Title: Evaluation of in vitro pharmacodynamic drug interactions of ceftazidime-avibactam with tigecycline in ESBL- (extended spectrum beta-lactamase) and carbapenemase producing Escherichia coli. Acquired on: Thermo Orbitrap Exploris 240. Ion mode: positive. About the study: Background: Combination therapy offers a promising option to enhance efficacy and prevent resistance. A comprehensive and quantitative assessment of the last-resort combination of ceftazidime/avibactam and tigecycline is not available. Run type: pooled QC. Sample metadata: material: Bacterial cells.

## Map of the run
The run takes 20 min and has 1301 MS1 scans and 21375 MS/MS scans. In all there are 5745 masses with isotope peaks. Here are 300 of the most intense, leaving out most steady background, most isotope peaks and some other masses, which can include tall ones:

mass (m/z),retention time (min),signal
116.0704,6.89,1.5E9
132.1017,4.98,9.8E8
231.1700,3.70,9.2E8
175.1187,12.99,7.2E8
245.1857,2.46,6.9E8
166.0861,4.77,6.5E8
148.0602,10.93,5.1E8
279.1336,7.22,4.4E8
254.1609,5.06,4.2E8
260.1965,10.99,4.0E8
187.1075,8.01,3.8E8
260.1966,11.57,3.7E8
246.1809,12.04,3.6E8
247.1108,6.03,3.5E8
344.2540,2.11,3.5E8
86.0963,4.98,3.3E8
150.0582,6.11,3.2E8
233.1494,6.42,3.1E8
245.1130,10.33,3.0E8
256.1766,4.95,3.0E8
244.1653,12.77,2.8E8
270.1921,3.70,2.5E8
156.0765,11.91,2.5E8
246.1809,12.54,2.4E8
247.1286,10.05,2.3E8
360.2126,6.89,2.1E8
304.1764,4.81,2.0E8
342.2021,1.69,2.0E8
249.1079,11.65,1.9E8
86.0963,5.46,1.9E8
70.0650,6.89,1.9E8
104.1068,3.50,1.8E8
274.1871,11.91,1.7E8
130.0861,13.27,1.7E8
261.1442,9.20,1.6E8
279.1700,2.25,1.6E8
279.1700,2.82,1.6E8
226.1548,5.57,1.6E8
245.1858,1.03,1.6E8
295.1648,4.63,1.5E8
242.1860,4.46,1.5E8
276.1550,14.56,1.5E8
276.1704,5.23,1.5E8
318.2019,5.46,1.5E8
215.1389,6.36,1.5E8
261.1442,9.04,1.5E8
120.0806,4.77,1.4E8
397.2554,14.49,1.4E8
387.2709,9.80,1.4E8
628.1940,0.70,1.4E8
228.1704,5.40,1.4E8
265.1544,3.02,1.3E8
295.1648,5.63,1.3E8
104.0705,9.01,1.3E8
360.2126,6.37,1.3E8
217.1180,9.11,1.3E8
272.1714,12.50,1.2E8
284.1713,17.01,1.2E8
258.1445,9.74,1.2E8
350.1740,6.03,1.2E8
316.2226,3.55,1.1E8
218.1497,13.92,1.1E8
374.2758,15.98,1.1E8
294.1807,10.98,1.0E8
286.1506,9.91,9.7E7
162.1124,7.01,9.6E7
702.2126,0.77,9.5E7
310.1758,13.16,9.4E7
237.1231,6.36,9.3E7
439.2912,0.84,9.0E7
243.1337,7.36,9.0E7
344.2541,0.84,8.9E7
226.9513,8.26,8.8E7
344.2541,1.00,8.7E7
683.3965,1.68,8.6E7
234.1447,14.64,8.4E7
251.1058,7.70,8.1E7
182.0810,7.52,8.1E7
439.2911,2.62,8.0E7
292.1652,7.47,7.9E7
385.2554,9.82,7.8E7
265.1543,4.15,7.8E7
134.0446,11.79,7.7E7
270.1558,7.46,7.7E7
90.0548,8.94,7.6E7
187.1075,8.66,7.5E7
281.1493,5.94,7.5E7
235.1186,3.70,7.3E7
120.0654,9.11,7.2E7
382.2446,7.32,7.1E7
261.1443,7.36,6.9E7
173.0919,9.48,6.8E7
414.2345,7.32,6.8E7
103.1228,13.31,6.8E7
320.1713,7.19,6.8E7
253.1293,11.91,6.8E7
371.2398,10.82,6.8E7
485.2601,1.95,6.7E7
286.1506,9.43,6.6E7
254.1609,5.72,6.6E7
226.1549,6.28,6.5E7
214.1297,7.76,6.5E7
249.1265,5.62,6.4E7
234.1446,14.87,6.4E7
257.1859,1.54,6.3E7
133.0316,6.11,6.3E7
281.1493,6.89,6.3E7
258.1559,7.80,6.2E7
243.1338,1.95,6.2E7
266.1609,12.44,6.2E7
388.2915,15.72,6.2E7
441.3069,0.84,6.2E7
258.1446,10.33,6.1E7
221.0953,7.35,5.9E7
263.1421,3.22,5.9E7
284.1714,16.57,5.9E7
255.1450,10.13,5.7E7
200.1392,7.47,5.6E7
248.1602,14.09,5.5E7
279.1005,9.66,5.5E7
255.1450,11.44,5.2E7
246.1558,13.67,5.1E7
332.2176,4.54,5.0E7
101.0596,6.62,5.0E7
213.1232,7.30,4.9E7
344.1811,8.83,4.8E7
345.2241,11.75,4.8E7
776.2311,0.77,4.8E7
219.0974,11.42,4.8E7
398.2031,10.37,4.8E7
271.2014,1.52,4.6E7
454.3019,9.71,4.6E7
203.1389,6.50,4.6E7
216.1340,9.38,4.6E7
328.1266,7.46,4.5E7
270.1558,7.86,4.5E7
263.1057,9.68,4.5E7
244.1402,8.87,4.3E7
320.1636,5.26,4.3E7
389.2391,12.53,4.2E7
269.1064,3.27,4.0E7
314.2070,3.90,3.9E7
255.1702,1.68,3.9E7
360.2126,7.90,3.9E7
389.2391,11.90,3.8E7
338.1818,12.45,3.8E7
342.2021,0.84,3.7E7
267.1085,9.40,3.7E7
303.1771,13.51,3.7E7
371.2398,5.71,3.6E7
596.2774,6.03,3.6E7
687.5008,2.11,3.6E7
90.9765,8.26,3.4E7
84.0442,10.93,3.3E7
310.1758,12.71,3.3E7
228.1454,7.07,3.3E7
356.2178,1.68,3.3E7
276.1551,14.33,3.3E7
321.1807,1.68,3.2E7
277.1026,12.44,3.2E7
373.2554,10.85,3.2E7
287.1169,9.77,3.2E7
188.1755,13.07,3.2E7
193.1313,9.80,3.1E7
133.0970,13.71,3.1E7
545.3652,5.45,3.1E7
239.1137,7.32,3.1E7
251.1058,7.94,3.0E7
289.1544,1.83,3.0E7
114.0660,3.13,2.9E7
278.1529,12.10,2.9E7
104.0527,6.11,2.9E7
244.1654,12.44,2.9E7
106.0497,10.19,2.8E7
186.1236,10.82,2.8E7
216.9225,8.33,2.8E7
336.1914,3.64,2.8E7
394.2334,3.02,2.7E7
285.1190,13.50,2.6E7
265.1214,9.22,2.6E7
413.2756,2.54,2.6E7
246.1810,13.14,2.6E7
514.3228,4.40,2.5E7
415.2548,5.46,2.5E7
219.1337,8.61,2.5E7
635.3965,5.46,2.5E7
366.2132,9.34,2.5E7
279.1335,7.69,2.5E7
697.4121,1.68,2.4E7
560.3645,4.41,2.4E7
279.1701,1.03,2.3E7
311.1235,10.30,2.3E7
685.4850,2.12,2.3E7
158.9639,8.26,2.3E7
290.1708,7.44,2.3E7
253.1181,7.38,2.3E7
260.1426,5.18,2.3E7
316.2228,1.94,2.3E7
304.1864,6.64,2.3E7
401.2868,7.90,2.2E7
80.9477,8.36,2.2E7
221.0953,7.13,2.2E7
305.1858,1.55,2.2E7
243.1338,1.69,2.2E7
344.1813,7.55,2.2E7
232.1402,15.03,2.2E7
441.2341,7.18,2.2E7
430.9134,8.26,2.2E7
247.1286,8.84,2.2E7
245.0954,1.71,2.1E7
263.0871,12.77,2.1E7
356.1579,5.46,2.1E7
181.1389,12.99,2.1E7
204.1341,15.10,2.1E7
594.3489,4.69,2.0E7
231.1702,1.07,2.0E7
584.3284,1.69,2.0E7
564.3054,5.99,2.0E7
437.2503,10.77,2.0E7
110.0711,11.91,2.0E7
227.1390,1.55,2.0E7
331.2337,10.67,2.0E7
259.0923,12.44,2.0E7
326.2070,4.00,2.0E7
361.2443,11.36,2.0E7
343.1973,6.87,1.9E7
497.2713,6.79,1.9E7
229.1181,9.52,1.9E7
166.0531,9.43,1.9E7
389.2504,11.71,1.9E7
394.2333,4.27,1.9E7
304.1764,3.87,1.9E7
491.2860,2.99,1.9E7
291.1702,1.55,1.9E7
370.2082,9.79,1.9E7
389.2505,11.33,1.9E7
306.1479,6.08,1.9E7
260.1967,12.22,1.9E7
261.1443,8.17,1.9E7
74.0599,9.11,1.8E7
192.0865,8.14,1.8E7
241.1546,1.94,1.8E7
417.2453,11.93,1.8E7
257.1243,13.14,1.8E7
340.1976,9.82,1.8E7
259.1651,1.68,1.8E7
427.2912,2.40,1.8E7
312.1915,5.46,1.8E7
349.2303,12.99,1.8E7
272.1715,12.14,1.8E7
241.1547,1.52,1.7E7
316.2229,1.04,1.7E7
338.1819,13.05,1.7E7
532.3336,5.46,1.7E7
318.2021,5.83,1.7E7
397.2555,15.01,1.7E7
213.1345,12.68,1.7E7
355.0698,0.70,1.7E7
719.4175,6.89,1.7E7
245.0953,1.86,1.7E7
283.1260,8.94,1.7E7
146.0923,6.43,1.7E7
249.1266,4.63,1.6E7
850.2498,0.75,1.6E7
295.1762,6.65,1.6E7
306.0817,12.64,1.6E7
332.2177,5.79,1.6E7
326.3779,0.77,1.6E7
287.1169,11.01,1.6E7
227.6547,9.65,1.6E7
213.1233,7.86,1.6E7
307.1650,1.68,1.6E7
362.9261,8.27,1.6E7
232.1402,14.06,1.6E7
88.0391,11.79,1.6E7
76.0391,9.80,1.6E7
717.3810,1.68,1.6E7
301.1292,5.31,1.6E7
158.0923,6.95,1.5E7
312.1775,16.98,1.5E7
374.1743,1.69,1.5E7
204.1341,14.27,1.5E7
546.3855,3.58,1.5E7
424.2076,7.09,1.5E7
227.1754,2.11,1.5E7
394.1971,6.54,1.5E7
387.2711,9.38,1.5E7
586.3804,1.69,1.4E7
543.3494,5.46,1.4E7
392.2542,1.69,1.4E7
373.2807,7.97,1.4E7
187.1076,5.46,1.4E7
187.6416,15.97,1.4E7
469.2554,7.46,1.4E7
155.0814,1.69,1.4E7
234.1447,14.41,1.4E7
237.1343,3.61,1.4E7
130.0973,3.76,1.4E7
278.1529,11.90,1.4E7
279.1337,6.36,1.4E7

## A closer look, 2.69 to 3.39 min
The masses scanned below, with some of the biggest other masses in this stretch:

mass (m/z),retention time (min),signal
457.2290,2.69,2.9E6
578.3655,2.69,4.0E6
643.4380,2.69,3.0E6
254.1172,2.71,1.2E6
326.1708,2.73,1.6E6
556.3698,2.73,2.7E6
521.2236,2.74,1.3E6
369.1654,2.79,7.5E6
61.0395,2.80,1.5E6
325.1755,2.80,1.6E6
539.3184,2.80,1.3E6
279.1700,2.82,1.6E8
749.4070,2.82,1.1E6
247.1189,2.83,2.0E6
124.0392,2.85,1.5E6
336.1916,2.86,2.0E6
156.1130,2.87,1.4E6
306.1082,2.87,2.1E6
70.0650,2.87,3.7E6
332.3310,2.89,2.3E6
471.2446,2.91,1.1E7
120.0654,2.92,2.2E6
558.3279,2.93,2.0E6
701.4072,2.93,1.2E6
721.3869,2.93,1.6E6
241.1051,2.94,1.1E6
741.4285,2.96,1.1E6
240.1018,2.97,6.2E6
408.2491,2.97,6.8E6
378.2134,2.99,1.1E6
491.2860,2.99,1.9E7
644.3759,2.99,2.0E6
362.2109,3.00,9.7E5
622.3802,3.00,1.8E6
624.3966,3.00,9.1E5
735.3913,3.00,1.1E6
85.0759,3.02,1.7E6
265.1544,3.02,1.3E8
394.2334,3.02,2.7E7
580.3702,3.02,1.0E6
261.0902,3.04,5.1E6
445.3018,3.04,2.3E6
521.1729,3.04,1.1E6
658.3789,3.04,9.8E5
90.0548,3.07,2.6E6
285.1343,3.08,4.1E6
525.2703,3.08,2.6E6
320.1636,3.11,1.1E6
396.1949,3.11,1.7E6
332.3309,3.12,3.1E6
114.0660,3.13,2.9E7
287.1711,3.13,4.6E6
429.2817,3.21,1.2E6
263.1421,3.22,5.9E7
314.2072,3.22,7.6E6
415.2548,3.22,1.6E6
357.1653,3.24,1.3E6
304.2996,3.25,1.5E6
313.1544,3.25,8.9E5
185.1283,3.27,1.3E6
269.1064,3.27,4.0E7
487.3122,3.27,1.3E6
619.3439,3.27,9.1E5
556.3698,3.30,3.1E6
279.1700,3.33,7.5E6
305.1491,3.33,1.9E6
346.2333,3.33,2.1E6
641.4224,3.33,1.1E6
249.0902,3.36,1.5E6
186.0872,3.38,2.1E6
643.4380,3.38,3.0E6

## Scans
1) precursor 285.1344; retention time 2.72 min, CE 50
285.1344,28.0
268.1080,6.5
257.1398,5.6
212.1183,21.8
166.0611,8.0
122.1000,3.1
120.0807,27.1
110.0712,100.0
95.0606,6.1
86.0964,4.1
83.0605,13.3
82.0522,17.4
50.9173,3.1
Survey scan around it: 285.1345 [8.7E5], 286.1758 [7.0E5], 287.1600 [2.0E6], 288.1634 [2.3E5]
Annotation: [M+H]+ of C15H16N4O2; probably CYCLO(-HIS-PHE), O=C1NC(Cc2cnc[nH]2)C(=O)NC1Cc1ccccc1 or a near isomer. Likely class: Carboxylic acids and derivatives.
Assigned peaks: 83.0605 C4H7N2+; 86.0964 C5H12N+; 95.0606 C5H7N2+; 110.0712 C5H8N3+; 120.0807 C8H10N+; 166.0611 C7H8N3O2+; 212.1183 C13H14N3+ (C2H3NO2 lost); 257.1398 C14H17N4O+ (CO lost); 268.1080 C15H14N3O2+ (NH3 lost); 285.1344 precursor

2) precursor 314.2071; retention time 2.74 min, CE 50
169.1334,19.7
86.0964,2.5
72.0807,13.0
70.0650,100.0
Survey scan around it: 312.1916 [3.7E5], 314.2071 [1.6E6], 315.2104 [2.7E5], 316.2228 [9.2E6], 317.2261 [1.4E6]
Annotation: Tentatively Pro-Val-Val, CC(C)C(NC(=O)C(NC(=O)C1CCCN1)C(C)C)C(=O)O or a related isomer (C15H27N3O4, [M+H]+).
Assigned peaks: 70.0650 C4H8N+; 72.0807 C4H10N+; 169.1334 C9H17N2O+

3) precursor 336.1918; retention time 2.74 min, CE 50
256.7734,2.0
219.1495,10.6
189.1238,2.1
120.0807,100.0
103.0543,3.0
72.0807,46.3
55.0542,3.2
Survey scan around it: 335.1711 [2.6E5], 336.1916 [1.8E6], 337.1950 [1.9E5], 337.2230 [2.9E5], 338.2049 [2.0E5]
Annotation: Ion C17H26N3O4+, likely [M+H]+ of C17H25N3O4; structure open.
Assigned peaks: 72.0807 C4H10N+; 120.0807 C8H10N+; 219.1495 C13H19N2O+

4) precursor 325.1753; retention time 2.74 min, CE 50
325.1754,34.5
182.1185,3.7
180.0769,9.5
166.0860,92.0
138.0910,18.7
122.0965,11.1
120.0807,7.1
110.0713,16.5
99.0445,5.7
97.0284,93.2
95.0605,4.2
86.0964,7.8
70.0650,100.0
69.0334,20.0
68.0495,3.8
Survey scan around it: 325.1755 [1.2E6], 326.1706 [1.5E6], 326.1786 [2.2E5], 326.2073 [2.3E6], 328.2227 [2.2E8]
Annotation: Ion C16H25N2O5+, likely [M+H]+ of C16H24N2O5; structure open.
Assigned peaks: 69.0334 C4H5O+; 70.0650 C4H8N+; 86.0964 C5H12N+; 95.0605 C5H7N2+; 97.0284 C5H5O2+; 99.0445 C5H7O2+; 120.0807 C8H10N+; 122.0965 C8H12N+; 138.0910 C8H12NO+; 166.0860 C9H12NO2+; 325.1754 precursor

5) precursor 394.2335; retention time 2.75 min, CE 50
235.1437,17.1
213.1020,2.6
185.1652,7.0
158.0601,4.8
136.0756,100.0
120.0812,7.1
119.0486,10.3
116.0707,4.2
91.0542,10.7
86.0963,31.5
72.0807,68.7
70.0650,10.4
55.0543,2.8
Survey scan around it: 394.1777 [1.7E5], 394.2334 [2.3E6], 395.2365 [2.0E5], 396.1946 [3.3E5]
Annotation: Tentatively Tyr-Val-Leu, CC(C)CC(NC(=O)C(NC(=O)C(N)Cc1ccc(O)cc1)C(C)C)C(=O)O or a related isomer (C20H31N3O5, [M+H]+).
Assigned peaks: 70.0650 C4H8N+; 72.0807 C4H10N+; 86.0963 C5H12N+; 91.0542 C7H7+; 116.0707 C5H10NO2+; 119.0486 C8H7O+; 120.0812 C8H10N+; 136.0756 C8H10NO+; 158.0601 C10H8NO+; 185.1652 C10H21N2O+; 235.1437 C13H19N2O2+
Structure candidates for C20H31N3O5 [M+H]+, most likely first: Tyr-Val-Leu, CC(C)CC(NC(=O)C(NC(=O)C(N)Cc1ccc(O)cc1)C(C)C)C(=O)O: 0.25; Tyr-Val-Ile, CCC(C)C(NC(=O)C(NC(=O)C(N)Cc1ccc(O)cc1)C(C)C)C(=O)O: 0.07; other: 0.68

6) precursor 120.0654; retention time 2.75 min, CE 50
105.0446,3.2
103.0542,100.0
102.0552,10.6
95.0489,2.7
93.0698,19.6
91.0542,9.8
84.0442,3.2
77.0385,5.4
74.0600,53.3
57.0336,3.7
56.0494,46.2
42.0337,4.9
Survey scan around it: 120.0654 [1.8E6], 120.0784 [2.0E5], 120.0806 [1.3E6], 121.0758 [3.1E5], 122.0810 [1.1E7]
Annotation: Ion formula C4H10NO3+; adduct and structure open.

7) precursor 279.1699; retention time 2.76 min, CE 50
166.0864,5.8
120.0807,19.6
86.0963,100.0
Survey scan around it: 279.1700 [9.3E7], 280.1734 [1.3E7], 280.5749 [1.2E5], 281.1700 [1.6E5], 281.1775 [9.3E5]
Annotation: Tentatively H-Leu-Phe-OH, CC(C)CC(N)C(=O)NC(Cc1ccccc1)C(=O)O or a related isomer (C15H22N2O3, [M+H]+). Likely class: Carboxylic acids and derivatives.
Assigned peaks: 86.0963 C5H12N+; 120.0807 C8H10N+; 166.0864 C9H12NO2+

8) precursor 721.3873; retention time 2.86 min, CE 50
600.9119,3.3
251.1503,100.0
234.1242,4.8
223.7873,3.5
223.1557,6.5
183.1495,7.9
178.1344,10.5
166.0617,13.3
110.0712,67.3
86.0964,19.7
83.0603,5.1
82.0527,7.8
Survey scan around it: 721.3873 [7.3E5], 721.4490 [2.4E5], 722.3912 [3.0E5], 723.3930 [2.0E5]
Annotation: Ion formula probably C36H54N6NaO8+. Another ion of the same compound would help confirm this.
Assigned peaks: 83.0603 C4H7N2+; 86.0964 C5H12N+; 110.0712 C5H8N3+; 178.1344 C10H16N3+; 183.1495 C10H19N2O+; 223.1557 C11H19N4O+; 251.1503 C12H19N4O2+

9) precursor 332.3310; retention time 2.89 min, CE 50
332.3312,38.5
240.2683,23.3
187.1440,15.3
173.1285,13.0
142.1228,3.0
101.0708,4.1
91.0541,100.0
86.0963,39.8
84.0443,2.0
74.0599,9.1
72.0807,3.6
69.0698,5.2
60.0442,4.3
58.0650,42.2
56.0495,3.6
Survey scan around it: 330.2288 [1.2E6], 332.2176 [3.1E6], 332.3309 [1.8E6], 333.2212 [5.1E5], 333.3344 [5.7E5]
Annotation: [M]+ of C23H42N; probably Benzyl-dimethyl-tetradecylammonium, CCCCCCCCCCCCCC[N+](C)(C)Cc1ccccc1 or a near isomer. Likely class: Benzene and substituted derivatives. The spectrum may be mixed.
Assigned peaks: 58.0650 C3H8N+; 69.0698 C5H9+; 86.0963 C5H12N+; 91.0541 C7H7+; 240.2683 C16H34N+ (C7H8 lost); 332.3312 precursor

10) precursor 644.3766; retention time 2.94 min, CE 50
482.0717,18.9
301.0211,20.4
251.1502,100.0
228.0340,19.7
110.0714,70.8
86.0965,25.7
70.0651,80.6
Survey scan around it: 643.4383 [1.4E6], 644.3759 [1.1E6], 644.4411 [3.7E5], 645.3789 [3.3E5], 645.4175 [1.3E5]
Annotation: By mass alone: 110.0714 C5H8N3+, 86.0965 C5H12N+, 70.0651 C4H8N+.

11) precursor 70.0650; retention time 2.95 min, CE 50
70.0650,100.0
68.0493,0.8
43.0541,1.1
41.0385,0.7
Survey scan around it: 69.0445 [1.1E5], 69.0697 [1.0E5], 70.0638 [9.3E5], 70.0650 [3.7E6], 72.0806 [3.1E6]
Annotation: Ion formula C4H8N+; adduct and structure open. Possibly formed in the source.
Assigned peaks: 41.0385 C3H5+ (CH3N lost); 43.0541 C3H7+ (HCN lost); 70.0650 precursor

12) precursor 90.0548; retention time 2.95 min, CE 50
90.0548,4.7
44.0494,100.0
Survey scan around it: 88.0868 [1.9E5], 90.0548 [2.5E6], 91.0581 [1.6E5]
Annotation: Tentatively Alanine, CC(N)C(=O)O (C3H7NO2, [M+H]+). Likely class: Carboxylic acids and derivatives.
Assigned peaks: 44.0494 C2H6N+ (CH2O2 lost); 90.0548 precursor
Structure candidates for C3H7NO2 [M+H]+, most likely first: Alanine, CC(N)C(=O)O: 0.51; Sarcosine, CNCC(=O)O: 0.13; other: 0.36

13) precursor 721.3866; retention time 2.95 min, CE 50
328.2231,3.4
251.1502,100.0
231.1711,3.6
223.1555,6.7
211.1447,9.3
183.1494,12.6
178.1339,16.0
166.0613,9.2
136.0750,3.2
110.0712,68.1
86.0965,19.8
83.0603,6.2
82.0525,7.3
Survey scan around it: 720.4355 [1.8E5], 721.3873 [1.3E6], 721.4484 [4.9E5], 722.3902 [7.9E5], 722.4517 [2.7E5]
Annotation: Ion formula probably C36H54N6NaO8+. Another ion of the same compound would help confirm this.
Assigned peaks: 83.0603 C4H7N2+; 86.0965 C5H12N+; 110.0712 C5H8N3+; 166.0613 C7H8N3O2+; 178.1339 C10H16N3+; 183.1494 C10H19N2O+; 223.1555 C11H19N4O+; 251.1502 C12H19N4O2+

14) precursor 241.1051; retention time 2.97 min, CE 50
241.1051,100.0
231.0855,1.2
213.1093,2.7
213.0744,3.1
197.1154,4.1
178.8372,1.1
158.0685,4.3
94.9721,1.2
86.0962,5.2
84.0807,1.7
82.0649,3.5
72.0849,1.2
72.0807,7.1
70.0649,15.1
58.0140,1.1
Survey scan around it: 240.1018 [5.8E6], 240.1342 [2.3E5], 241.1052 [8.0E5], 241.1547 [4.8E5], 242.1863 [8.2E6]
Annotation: Ion formula C15H14NO2+; adduct and structure open. What was isolated is the M+1 isotope of that ion.

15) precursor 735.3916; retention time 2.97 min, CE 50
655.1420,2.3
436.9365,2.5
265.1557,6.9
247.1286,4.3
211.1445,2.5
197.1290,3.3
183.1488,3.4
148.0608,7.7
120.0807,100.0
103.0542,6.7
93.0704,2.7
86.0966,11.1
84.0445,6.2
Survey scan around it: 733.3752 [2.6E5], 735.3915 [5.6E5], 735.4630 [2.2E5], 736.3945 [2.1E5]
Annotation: Ion formula probably C35H55N6O11+.
Assigned peaks: 84.0445 C4H6NO+; 86.0966 C5H12N+; 103.0542 C8H7+; 120.0807 C8H10N+; 247.1286 C10H19N2O5+

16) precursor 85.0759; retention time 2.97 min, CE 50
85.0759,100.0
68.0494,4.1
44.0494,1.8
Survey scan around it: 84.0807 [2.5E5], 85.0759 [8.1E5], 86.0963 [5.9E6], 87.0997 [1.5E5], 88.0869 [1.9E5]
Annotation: Ion formula C4H9N2+; adduct and structure open.
Assigned peaks: 44.0494 C2H6N+ (C2H3N lost); 68.0494 C4H6N+ (NH3 lost); 85.0759 precursor

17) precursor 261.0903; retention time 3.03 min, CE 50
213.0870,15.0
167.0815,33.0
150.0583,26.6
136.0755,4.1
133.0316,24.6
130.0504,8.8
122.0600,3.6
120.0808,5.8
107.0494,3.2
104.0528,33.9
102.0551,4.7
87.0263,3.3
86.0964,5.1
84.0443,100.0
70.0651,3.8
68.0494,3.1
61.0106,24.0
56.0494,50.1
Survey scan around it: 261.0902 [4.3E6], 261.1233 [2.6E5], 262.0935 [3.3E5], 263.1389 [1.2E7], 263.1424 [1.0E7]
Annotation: C10H16N2O4S, [M+H]+: PyroGlu-Met or an isomer (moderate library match). CSCCC(NC(=O)C1CCC(=O)N1)C(=O)O.
Assigned peaks: 84.0443 C4H6NO+; 86.0964 C5H12N+; 102.0551 C4H8NO2+; 104.0528 C4H10NS+; 120.0808 C8H10N+; 122.0600 C7H8NO+; 130.0504 C5H8NO3+; 133.0316 C5H9O2S+; 150.0583 C5H12NO2S+; 167.0815 C8H11N2O2+ (C2H6O2S lost); 213.0870 C9H13N2O4+ (CH4S lost)

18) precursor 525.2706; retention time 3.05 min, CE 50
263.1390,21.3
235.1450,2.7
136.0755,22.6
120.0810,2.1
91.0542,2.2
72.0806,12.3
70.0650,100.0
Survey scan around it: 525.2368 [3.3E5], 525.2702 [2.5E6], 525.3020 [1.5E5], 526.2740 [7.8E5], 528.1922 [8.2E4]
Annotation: Ion formula C28H37N4O6+; adduct and structure open. Likely class: Carboxylic acids and derivatives.
Assigned peaks: 70.0650 C4H8N+; 72.0806 C4H10N+; 136.0755 C8H10NO+; 263.1390 C14H19N2O3+
Structure candidates, most likely first: CC(C)C(NC(=O)C(N)Cc1ccc(O)cc1)C(=O)N1CCCC1C(=O)NC(Cc1ccccc1)C(=O)O as [M+H]+ (in silico): 0.08; Prolylyphenylalanine, O=C(O)C(Cc1ccccc1)NC(=O)C1CCCN1 as [2M+H]+: 0.04; other: 0.88

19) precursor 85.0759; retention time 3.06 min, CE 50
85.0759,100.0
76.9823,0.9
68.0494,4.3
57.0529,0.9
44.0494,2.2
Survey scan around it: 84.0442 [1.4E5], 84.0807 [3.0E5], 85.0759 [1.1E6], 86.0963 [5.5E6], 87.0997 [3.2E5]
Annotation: Ion formula C4H9N2+; adduct and structure open.
Assigned peaks: 44.0494 C2H6N+ (C2H3N lost); 68.0494 C4H6N+ (NH3 lost); 85.0759 precursor

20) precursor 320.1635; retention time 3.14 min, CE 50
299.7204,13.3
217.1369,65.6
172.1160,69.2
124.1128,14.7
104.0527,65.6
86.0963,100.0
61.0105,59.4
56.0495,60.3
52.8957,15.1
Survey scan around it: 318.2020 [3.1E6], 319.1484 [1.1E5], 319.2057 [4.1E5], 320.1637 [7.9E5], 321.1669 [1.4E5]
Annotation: Ion C13H26N3O4S+, likely [M+H]+ of C13H25N3O4S; structure open. Likely class: Carboxylic acids and derivatives.
Assigned peaks: 56.0495 C3H6N+; 61.0105 C2H5S+; 86.0963 C5H12N+; 104.0527 C4H10NS+; 124.1128 C8H14N+; 172.1160 C9H18NS+; 217.1369 C10H21N2OS+
Structure candidates for C13H25N3O4S [M+H]+, most likely first: Met-Ile-Gly, CCC(C)C(NC(=O)C(N)CCSC)C(=O)NCC(=O)O: 0.35; Met-Leu-Gly, CSCCC(N)C(=O)NC(CC(C)C)C(=O)NCC(=O)O: 0.08; other: 0.57

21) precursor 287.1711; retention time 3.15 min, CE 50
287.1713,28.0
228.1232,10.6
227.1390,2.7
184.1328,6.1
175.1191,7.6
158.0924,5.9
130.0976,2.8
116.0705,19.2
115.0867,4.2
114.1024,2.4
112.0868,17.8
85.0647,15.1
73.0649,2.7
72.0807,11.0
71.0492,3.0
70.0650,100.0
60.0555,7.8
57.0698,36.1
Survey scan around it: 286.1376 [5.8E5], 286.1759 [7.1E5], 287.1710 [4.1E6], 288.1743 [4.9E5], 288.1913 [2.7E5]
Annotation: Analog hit: Arg-C5:0 | CCCCC(=O)NC(CCCNC(=N)N)C(=O)O | [M+H]+ | delta +27.9949 | +CO. 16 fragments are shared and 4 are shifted. Ion C12H23N4O4+, neutral C12H22N4O4. Treat the relationship as a lead only.
Assigned peaks: 57.0698 C4H9+; 70.0650 C4H8N+; 71.0492 C4H7O+; 72.0807 C4H10N+; 85.0647 C5H9O+; 112.0868 C5H10N3+; 114.1024 C5H12N3+; 115.0867 C5H11N2O+; 116.0705 C5H10NO2+; 130.0976 C5H12N3O+; 158.0924 C6H12N3O2+; 175.1191 C6H15N4O2+; 184.1328 C10H18NO2+; 227.1390 C11H19N2O3+ (CH4N2O lost); 228.1232 C11H18NO4+ (CH5N3 lost); 287.1713 precursor

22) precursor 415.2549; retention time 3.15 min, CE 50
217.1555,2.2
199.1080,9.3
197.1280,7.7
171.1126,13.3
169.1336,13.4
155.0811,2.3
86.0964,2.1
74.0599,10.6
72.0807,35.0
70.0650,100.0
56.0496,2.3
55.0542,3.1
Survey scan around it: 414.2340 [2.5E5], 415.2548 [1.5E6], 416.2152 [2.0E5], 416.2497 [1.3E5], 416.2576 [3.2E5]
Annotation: Ion C19H35N4O6+, likely [M+H]+ of C19H34N4O6; structure open. Likely class: Polypeptides.
Assigned peaks: 70.0650 C4H8N+; 72.0807 C4H10N+; 74.0599 C3H8NO+; 169.1336 C9H17N2O+; 171.1126 C8H15N2O2+; 197.1280 C10H17N2O2+; 199.1080 C9H15N2O3+
Structure candidates for C19H34N4O6 [M+H]+, most likely first: CC(C)C(NC(=O)C(NC(=O)C1CCCN1C(=O)C(N)C(C)O)C(C)C)C(=O)O (in silico): 0.21; other: 0.79

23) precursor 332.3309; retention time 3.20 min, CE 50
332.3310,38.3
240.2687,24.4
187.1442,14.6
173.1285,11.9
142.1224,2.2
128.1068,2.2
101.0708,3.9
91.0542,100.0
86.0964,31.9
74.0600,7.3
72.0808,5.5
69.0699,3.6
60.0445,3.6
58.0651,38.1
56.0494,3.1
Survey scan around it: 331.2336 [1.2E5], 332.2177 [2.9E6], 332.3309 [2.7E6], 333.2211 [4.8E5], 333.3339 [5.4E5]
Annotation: [M]+ of C23H42N: Benzyl-dimethyl-tetradecylammonium, CCCCCCCCCCCCCC[N+](C)(C)Cc1ccccc1, or an isomer much like it. Likely class: Benzene and substituted derivatives.
Assigned peaks: 58.0651 C3H8N+; 72.0808 C4H10N+; 86.0964 C5H12N+; 91.0542 C7H7+; 240.2687 C16H34N+ (C7H8 lost); 332.3310 precursor

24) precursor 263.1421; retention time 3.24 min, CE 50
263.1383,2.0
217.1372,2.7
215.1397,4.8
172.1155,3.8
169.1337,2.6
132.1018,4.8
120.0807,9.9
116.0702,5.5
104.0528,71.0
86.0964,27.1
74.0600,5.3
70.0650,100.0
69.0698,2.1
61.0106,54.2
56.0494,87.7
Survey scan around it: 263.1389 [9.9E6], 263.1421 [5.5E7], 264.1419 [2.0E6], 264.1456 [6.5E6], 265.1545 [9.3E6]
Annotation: Ion formula C11H23N2O3S+; adduct and structure open.
Assigned peaks: 56.0494 C3H6N+; 61.0106 C2H5S+; 70.0650 C4H8N+; 74.0600 C3H8NO+; 86.0964 C5H12N+; 104.0528 C4H10NS+; 116.0702 C5H10NO2+; 120.0807 C8H10N+; 132.1018 C6H14NO2+; 215.1397 C10H19N2O3+ (CH4S lost)

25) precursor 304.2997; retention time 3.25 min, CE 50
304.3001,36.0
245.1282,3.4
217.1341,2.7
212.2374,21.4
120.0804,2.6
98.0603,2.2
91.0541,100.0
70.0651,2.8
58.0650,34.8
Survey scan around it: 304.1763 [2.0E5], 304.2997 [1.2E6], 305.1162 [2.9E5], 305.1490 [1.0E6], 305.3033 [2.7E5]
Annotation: Ion formula C21H38N+; adduct and structure open.
Assigned peaks: 58.0650 C3H8N+; 91.0541 C7H7+; 212.2374 C14H30N+ (C7H8 lost); 304.3001 precursor

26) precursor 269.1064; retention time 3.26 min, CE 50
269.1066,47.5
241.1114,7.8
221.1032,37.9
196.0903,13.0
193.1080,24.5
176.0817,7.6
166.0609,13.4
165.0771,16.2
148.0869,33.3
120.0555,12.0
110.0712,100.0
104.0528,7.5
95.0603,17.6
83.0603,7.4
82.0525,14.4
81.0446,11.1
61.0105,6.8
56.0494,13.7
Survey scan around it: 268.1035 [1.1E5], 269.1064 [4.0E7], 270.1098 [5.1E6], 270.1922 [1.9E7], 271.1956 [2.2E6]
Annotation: Ion C11H17N4O2S+, likely [M+H]+ of C11H16N4O2S; structure open. Likely class: Carboxylic acids and derivatives.
Assigned peaks: 56.0494 C3H6N+; 61.0105 C2H5S+; 81.0446 C4H5N2+; 83.0603 C4H7N2+; 95.0603 C5H7N2+; 104.0528 C4H10NS+; 110.0712 C5H8N3+; 120.0555 C6H6N3+; 148.0869 C8H10N3+; 165.0771 C7H9N4O+; 166.0609 C7H8N3O2+; 176.0817 C9H10N3O+ (C2H7NOS lost); 193.1080 C9H13N4O+ (C2H4OS lost); 196.0903 C9H14N3S+ (C2H3NO2 lost); 221.1032 C10H13N4O2+ (CH4S lost); 241.1114 C10H17N4OS+ (CO lost); 269.1066 precursor
Structure candidates for C11H16N4O2S [M+H]+, most likely first: CSCCC1NC(=O)C(Cc2cnc[nH]2)NC1=O (in silico): 0.17; other: 0.83

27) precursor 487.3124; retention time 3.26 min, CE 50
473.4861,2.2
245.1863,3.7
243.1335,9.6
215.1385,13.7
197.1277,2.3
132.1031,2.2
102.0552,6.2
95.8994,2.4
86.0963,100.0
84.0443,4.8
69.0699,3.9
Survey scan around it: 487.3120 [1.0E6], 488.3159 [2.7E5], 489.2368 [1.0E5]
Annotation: Ion formula C23H43N4O7+; adduct and structure open.
Assigned peaks: 84.0443 C4H6NO+; 86.0963 C5H12N+; 102.0552 C4H8NO2+; 215.1385 C10H19N2O3+; 243.1335 C11H19N2O4+

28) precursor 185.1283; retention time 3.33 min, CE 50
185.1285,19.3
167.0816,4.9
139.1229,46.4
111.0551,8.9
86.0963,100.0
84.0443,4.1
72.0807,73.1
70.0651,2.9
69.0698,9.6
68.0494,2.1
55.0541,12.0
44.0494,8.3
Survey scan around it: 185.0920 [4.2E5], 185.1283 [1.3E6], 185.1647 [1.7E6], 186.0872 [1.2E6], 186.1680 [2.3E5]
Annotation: Ion formula C9H17N2O2+; adduct and structure open. Likely class: Carboxylic acids and derivatives.
Assigned peaks: 44.0494 C2H6N+; 55.0541 C4H7+; 69.0698 C5H9+; 72.0807 C4H10N+; 84.0443 C4H6NO+; 86.0963 C5H12N+ (C4H5NO2 lost); 111.0551 C5H7N2O+ (C4H10O lost); 139.1229 C8H15N2+ (CH2O2 lost); 185.1285 precursor
Structure candidates for C9H16N2O2 [M+H]+, most likely first: 2-(3-cyanopropylamino)-3-methylbutanoic acid, CC(C)C(NCCCC#N)C(=O)O: 0.14; other: 0.86

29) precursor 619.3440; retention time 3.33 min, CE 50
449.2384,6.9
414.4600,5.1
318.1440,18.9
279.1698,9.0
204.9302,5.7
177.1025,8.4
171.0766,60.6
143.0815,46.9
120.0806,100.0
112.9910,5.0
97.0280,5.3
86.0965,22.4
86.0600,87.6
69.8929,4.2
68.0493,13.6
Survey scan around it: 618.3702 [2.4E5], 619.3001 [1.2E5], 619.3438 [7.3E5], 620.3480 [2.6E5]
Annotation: Ion C30H47N6O8+, likely [M+H]+ of C30H46N6O8; structure open. Likely class: Carboxylic acids and derivatives.
Assigned peaks: 68.0493 C4H6N+; 86.0600 C4H8NO+; 86.0965 C5H12N+; 97.0280 C5H5O2+; 120.0806 C8H10N+; 143.0815 C6H11N2O2+; 171.0766 C7H11N2O3+; 177.1025 C10H13N2O+; 279.1698 C15H23N2O3+; 318.1440 C16H20N3O4+; 449.2384 C22H33N4O6+
Structure candidates for C30H46N6O8 [M+H]+, most likely first: CC(C)CC(NC(=O)C(Cc1ccccc1)NC(=O)CNC(=O)C1CC(O)CN1C(=O)C(CC(C)C)NC(=O)CN)C(=O)O (in silico): 0.10; other: 0.90

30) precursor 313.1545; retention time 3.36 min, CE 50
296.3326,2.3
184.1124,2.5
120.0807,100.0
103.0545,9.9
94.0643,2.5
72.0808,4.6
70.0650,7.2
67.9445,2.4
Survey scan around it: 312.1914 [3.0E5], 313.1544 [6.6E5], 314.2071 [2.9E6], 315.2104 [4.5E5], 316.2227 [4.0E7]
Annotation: [M+H]+ of C18H20N2O3: Phe-Phe, NC(Cc1ccccc1)C(=O)NC(Cc1ccccc1)C(=O)O, or an isomer much like it.
Assigned peaks: 70.0650 C4H8N+; 72.0808 C4H10N+; 103.0545 C8H7+; 120.0807 C8H10N+
Structure candidates for C18H20N2O3 [M+H]+, most likely first: Phe-Phe, NC(Cc1ccccc1)C(=O)NC(Cc1ccccc1)C(=O)O: 0.47; other: 0.53

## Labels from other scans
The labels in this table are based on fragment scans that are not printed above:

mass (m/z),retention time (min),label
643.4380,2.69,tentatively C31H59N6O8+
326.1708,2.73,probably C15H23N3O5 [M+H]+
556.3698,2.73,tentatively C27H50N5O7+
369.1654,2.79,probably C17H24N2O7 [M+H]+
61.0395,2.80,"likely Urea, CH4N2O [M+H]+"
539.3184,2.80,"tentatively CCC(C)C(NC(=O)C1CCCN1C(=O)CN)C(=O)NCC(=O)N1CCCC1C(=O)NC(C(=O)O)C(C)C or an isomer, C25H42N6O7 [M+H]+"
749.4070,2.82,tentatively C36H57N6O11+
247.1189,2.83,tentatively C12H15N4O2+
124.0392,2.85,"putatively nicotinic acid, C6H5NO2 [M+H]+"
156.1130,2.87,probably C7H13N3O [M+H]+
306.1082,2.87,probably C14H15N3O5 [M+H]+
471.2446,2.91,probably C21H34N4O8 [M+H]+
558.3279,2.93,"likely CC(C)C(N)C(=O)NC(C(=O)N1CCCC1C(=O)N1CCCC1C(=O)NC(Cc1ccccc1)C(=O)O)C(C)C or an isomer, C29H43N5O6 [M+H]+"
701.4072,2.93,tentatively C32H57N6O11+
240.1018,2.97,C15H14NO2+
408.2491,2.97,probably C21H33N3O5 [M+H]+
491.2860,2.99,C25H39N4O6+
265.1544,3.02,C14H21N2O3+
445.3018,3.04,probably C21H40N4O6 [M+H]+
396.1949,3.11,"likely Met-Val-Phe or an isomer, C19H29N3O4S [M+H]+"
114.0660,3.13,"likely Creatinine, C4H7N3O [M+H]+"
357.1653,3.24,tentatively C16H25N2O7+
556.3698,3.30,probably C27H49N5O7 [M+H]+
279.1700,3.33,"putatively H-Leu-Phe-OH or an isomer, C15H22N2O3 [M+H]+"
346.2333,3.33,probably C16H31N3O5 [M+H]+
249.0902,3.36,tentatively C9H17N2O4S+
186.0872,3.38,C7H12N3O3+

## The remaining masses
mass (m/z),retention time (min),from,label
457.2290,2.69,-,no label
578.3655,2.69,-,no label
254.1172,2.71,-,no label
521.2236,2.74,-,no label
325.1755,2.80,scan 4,probably C16H24N2O5 [M+H]+
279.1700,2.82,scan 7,"tentatively H-Leu-Phe-OH or an isomer, C15H22N2O3 [M+H]+"
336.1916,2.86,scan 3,probably C17H25N3O4 [M+H]+
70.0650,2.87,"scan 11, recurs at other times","C4H8N+ (perhaps background, or a peak's tail)"
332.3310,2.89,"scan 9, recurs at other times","likely Benzyl-dimethyl-tetradecylammonium or an isomer, C23H42N [M]+ (the spectrum may be mixed), usually a lab contaminant (perhaps background, or a peak's tail)"
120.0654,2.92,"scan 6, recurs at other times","probably C4H10NO3+ (perhaps background, or a peak's tail)"
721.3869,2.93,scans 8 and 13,tentatively C36H54N6NaO8+
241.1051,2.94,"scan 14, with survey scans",probably an isotope peak of 240.1018
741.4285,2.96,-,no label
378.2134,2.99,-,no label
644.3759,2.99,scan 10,no label
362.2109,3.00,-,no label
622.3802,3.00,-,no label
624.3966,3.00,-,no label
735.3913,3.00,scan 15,tentatively C35H55N6O11+
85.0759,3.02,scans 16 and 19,C4H9N2+
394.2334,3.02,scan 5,"tentatively Tyr-Val-Leu or an isomer, C20H31N3O5 [M+H]+"
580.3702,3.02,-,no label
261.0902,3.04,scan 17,"tentatively PyroGlu-Met or an isomer, C10H16N2O4S [M+H]+"
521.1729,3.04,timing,probably [2M+H]+ of the molecule that gives 261.0902 (tentatively PyroGlu-Met or an isomer)
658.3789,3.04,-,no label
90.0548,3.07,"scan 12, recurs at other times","tentatively Alanine, C3H7NO2 [M+H]+ (perhaps background, or a peak's tail)"
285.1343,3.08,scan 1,"likely CYCLO(-HIS-PHE) or an isomer, C15H16N4O2 [M+H]+"
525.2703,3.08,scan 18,C28H37N4O6+
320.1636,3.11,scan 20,probably C13H25N3O4S [M+H]+
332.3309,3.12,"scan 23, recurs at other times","Benzyl-dimethyl-tetradecylammonium or an isomer, C23H42N [M]+, usually a lab contaminant (perhaps background, or a peak's tail)"
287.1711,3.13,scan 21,probably C12H22N4O4 [M+H]+
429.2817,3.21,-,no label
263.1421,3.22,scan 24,C11H23N2O3S+
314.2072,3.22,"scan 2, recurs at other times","tentatively Pro-Val-Val or an isomer, C15H27N3O4 [M+H]+ (perhaps background, or a peak's tail)"
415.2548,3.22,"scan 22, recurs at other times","probably C19H34N4O6 [M+H]+ (perhaps background, or a peak's tail)"
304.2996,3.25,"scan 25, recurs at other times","C21H38N+ (perhaps background, or a peak's tail)"
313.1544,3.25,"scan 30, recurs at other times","Phe-Phe or an isomer, C18H20N2O3 [M+H]+ (perhaps background, or a peak's tail)"
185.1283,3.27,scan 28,C9H17N2O2+
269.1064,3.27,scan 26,probably C11H16N4O2S [M+H]+
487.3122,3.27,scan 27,C23H43N4O7+
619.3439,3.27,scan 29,probably C30H46N6O8 [M+H]+
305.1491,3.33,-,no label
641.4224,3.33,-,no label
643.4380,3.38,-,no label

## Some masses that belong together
- At 3.04 min, 2 masses probably come from one molecule, tentatively PyroGlu-Met or an isomer (C10H16N2O4S): 261.0902 [M+H]+ and 521.1729 [2M+H]+.